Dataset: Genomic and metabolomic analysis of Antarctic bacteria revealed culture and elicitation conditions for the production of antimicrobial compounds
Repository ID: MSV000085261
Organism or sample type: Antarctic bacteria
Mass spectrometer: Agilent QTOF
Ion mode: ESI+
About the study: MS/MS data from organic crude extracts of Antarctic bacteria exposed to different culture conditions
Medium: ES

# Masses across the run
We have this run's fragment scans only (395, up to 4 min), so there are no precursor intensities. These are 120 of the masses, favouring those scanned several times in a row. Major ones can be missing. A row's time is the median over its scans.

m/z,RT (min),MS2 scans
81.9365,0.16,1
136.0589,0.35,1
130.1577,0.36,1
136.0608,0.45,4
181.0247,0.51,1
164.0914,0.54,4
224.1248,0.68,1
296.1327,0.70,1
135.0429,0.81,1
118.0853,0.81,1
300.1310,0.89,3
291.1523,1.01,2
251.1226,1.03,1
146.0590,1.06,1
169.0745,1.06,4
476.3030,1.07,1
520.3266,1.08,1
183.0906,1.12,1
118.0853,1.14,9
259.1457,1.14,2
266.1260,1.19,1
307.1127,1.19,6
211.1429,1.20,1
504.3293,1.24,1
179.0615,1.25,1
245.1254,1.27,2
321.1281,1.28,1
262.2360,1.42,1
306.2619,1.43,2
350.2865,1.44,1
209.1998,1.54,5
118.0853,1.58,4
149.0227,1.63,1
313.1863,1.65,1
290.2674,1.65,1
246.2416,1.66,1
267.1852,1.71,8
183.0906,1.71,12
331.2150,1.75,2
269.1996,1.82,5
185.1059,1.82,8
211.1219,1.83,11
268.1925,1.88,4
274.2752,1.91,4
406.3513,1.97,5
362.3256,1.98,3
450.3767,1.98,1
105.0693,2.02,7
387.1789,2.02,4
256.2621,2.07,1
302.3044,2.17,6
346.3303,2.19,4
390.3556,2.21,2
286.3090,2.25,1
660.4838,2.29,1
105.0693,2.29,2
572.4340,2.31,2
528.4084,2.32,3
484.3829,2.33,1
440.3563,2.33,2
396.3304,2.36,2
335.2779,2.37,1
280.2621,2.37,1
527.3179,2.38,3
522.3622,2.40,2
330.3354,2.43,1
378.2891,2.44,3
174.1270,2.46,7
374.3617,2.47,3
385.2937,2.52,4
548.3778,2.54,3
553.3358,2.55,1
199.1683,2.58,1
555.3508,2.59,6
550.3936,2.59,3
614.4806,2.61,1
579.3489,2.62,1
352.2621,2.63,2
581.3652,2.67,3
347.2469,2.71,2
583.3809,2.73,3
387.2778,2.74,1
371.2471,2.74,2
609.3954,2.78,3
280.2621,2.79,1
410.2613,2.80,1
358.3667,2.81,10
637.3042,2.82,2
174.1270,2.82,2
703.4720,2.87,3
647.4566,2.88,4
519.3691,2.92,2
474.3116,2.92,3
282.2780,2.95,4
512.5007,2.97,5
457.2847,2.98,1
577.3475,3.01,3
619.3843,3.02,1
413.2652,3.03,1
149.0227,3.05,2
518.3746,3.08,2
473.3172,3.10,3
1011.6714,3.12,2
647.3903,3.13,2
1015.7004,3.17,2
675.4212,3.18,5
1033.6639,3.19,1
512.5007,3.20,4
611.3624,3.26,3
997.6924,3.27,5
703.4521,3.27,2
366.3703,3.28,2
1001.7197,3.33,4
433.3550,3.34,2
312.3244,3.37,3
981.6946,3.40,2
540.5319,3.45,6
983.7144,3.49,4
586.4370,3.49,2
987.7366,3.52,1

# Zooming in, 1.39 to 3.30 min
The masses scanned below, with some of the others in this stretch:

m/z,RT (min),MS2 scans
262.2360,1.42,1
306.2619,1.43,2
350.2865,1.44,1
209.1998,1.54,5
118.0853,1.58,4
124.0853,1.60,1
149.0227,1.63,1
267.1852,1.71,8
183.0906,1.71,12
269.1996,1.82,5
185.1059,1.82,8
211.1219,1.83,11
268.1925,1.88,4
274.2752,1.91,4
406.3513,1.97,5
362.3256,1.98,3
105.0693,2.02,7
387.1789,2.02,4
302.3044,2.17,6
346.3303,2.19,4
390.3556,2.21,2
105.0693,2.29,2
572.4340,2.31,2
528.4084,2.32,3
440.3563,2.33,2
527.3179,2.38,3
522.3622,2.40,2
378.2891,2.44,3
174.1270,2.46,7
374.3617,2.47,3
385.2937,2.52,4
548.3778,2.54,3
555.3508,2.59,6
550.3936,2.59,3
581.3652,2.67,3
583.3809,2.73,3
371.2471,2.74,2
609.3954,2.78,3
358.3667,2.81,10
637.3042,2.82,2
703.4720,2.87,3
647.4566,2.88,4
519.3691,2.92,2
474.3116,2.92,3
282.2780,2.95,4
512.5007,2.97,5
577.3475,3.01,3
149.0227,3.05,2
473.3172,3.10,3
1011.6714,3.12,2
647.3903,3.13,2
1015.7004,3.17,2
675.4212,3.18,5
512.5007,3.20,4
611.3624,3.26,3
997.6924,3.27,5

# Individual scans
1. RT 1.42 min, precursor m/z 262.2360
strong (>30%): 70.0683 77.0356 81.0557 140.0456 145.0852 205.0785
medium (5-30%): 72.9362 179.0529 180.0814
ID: Ion formula probably C14H32NO3+. This scan alone may not settle the call. Some main peaks are unassigned, so the spectrum may be mixed.

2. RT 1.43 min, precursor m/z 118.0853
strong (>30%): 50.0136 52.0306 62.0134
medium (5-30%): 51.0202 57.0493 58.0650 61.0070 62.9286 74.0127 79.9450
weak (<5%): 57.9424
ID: Mass differences fit C2H4O2 to 58.0650. The ion is C5H12NO2+. This scan alone may not settle the call.

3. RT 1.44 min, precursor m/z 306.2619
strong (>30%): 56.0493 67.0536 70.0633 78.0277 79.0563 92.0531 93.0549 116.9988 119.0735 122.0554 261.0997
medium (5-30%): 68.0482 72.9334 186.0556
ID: Ion formula probably C16H36NO4+. This scan alone may not settle the call. Some main peaks are unassigned, so the spectrum may be mixed.

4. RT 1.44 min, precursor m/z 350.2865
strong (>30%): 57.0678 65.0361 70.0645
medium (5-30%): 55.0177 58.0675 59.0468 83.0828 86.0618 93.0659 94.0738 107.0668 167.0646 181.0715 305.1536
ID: Low-mass fragments fit 70.0645 C4H8N+, 55.0177 C3H3O+. Commonly read as 70.0645 (proline immonium), though other structures fit. No formula scored well. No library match.

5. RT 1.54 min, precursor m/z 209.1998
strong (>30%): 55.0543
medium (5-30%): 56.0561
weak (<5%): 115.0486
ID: The ion is C13H25N2+. This scan alone may not settle the call.

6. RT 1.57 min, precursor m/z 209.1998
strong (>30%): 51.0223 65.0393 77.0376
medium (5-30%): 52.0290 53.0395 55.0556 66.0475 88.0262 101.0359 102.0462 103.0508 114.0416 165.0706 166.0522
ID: The ion is C13H25N2+. This scan alone may not settle the call.
Candidates for C13H24N2 [M+H]+, with the chance of each:
N,N'-dicyclohexylmethanimidamide, C(=NC1CCCCC1)NC1CCCCC1: 0.13
other: 0.87

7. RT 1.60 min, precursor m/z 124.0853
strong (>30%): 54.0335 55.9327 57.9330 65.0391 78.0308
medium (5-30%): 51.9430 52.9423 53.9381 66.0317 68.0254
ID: Likely inorganic or metal-containing ion. This scan alone may not settle the call.

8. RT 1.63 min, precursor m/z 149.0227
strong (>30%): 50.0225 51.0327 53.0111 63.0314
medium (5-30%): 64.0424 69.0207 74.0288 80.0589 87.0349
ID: Ion formula probably C8H5O3+. Some main peaks are unassigned, so the spectrum may be mixed.

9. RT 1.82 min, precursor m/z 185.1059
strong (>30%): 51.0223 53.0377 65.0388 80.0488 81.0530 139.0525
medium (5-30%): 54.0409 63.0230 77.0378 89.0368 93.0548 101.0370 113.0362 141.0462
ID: C12H13N2+; most likely C12H12N2 as [M+H]+. No structure assigned.

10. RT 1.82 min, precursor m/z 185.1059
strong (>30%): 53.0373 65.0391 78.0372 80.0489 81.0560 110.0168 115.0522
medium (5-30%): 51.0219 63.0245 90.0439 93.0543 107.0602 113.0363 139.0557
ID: C12H13N2+; most likely C12H12N2 as [M+H]+. No structure assigned.
Candidates for C12H12N2 [M+H]+, with the chance of each:
2-N-phenylbenzene-1,2-diamine, Nc1ccccc1Nc1ccccc1: 0.17
N-Phenyl-1,4-benzenediamine, Nc1ccc(Nc2ccccc2)cc1: 0.05
other: 0.78

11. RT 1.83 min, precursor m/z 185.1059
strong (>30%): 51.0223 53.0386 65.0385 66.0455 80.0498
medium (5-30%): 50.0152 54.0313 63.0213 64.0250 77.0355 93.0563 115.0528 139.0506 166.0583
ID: C12H13N2+; most likely C12H12N2 as [M+H]+. No structure assigned.

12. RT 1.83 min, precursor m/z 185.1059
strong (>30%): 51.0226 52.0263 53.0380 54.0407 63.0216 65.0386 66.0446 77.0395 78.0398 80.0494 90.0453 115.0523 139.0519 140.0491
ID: C12H13N2+; most likely C12H12N2 as [M+H]+. No structure assigned.
Candidates for C12H12N2 [M+H]+, with the chance of each:
N-Phenyl-1,4-benzenediamine, Nc1ccc(Nc2ccccc2)cc1: 0.13
2-N-phenylbenzene-1,2-diamine, Nc1ccccc1Nc1ccccc1: 0.07
other: 0.80

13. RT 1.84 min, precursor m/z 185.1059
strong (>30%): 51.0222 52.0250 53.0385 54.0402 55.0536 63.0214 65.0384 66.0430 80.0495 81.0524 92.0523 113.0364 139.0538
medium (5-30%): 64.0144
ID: C12H13N2+; most likely C12H12N2 as [M+H]+. No structure assigned.

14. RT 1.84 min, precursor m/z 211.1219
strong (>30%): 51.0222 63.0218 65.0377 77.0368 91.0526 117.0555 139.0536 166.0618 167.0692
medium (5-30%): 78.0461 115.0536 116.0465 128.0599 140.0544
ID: C14H15N2+; most likely C14H14N2 as [M+H]+. No structure assigned.
Candidates for C14H14N2 [M+H]+, with the chance of each:
N,N-diphenylaziridin-1-amine, c1ccc(N(c2ccccc2)N2CC2)cc1: 0.07
2-ethenyl-1,1-diphenylhydrazine, C=CNN(c1ccccc1)c1ccccc1: 0.05
other: 0.88

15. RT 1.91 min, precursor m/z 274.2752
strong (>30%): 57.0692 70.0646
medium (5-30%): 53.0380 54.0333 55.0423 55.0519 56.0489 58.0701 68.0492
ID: [M+H]+ of C16H35NO2. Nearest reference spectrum Lauryldiethanolamine, CCCCCCCCCCCCN(CCO)CCO; the fit is partial, so an isomer is as likely. The spectrum does not place double bonds or branches.

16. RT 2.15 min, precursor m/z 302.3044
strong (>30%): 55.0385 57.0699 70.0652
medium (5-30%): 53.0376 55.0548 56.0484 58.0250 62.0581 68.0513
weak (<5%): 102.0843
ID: The ion is C18H40NO2+. Class: Organonitrogen compounds.
Candidates for C18H39NO2 [M+H]+, with the chance of each:
2,2'-(Tetradecylimino)diethanol, CCCCCCCCCCCCCCN(CCO)CCO: 0.36
other: 0.64

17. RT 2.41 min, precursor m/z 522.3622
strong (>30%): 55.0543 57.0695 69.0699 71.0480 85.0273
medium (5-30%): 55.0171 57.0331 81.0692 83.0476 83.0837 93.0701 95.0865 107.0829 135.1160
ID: C26H52NO9+; most likely C26H48O9 as [M+NH4]+. No structure assigned. Class: Fatty Acyls.

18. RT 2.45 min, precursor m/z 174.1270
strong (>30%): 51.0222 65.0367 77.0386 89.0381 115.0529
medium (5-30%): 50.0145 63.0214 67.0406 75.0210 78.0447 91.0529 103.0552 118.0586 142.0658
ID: The ion is C12H16N+.

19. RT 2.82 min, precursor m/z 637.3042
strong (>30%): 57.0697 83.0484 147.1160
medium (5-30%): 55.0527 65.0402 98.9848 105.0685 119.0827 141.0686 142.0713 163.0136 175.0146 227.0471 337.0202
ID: Formula C23H46N6O13 ([M+Na]+), rings plus double bonds: 4. No structure assigned.

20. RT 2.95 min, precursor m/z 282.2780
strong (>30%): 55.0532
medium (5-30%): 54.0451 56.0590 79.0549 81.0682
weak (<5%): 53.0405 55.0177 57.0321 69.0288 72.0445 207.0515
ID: The ion is C18H36NO+. Class: Fatty Acyls.

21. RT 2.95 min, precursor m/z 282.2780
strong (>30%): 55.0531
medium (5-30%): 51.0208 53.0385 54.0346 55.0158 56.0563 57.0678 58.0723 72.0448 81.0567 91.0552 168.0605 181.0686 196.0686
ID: The ion is C18H36NO+.

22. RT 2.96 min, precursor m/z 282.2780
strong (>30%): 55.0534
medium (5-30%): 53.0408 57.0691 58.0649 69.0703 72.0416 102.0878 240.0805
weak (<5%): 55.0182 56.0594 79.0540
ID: The ion is C18H36NO+. Class: Fatty Acyls.

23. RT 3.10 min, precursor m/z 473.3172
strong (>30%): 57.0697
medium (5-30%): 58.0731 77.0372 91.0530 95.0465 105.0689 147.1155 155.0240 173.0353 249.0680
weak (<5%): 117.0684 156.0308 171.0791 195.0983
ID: The ion is C29H46O3P+.

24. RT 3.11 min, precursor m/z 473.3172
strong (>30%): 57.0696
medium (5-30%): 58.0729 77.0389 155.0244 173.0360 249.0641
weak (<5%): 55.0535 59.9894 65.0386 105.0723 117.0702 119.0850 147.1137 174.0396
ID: The ion is C29H46O3P+.

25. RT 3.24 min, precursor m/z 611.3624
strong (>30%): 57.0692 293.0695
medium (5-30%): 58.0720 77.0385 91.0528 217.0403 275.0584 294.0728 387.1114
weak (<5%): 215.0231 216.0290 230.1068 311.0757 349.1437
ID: C40H52O3P+; most likely C40H51O3P as [M+H]+. No structure assigned. Class: Benzene and substituted derivatives.
Candidates for C40H51O3P [M+H]+, with the chance of each:
CC(C)(C)c1ccc(OP(=O)(Oc2ccc(C(C)(C)C)cc2C(C)(C)C)c2ccc(-c3ccccc3)cc2)c(C(C)(C)C)c1: 0.07
CC(C)(C)c1ccc(OP(Oc2ccccc2-c2ccccc2)Oc2ccc(C(C)(C)C)cc2C(C)(C)C)c(C(C)(C)C)c1 (in silico): 0.05
CC(C)(C)c1ccc(OP(Oc2ccc(-c3ccccc3)cc2)Oc2ccc(C(C)(C)C)cc2C(C)(C)C)c(C(C)(C)C)c1 (in silico): 0.03
other: 0.85

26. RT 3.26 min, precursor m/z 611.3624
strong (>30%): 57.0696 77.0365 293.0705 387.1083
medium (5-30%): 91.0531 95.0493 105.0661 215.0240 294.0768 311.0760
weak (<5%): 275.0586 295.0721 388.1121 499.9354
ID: C40H52O3P+; most likely C40H51O3P as [M+H]+. No structure assigned. Class: Benzene and substituted derivatives.
Candidates for C40H51O3P [M+H]+, with the chance of each:
CC(C)(C)c1ccc(OP(=O)(Oc2ccc(C(C)(C)C)cc2C(C)(C)C)c2ccc(-c3ccccc3)cc2)c(C(C)(C)C)c1: 0.07
CC(C)(C)c1ccc(OP(Oc2ccccc2-c2ccccc2)Oc2ccc(C(C)(C)C)cc2C(C)(C)C)c(C(C)(C)C)c1 (in silico): 0.05
CC(C)(C)c1ccc(OP(Oc2ccc(-c3ccccc3)cc2)Oc2ccc(C(C)(C)C)cc2C(C)(C)C)c(C(C)(C)C)c1 (in silico): 0.03
other: 0.85

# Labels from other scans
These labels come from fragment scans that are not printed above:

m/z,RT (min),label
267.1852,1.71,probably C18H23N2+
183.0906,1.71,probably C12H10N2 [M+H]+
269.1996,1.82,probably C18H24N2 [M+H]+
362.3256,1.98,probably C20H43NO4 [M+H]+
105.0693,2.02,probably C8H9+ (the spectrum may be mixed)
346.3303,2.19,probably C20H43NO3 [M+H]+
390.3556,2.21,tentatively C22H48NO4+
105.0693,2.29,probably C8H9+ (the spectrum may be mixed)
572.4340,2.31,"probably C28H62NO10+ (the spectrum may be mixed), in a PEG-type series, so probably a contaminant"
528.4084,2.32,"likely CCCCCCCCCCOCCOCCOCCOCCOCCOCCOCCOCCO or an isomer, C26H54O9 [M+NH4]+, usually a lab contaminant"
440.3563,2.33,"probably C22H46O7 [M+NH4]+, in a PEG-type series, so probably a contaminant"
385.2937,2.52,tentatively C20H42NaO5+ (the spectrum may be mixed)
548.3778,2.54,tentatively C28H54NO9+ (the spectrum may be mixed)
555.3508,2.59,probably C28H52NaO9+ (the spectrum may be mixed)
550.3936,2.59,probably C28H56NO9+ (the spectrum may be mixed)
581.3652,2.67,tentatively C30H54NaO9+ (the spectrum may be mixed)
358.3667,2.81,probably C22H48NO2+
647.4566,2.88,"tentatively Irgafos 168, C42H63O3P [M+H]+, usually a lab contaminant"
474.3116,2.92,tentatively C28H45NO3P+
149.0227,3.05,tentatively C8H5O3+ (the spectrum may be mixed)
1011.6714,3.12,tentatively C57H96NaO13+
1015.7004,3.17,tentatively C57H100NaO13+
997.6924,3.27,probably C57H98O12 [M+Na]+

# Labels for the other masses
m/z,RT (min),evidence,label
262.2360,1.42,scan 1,tentatively C14H32NO3+ (the spectrum may be mixed)
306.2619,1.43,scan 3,tentatively C16H36NO4+ (the spectrum may be mixed)
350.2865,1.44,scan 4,unknown
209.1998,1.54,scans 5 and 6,probably C13H25N2+
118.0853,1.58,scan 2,probably C5H12NO2+
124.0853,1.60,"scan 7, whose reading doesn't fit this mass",unknown
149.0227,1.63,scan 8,tentatively C8H5O3+ (the spectrum may be mixed)
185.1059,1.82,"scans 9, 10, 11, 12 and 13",probably C12H12N2 [M+H]+
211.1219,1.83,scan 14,probably C14H14N2 [M+H]+
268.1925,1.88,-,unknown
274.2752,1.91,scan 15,"tentatively Lauryldiethanolamine or an isomer, C16H35NO2 [M+H]+, usually a lab contaminant"
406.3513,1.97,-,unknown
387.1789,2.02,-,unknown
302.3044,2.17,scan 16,C18H40NO2+
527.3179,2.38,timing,probably [M+Na]+ of the molecule that gives 522.3622 (C26H48O9)
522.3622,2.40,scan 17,probably C26H48O9 [M+NH4]+
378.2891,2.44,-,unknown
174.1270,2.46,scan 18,C12H16N+
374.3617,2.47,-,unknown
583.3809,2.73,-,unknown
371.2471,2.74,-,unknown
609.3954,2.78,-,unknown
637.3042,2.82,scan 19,probably C23H46N6O13 [M+Na]+
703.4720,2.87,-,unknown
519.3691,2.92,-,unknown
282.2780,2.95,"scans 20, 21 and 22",C18H36NO+
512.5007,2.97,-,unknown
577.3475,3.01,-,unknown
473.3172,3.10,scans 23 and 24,C29H46O3P+
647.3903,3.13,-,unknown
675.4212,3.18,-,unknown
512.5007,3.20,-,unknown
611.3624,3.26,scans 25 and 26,probably C40H51O3P [M+H]+

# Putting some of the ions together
- At 2.40 min, 2 masses probably come from one molecule, C26H48O9: 522.3622 [M+NH4]+ and 527.3179 [M+Na]+.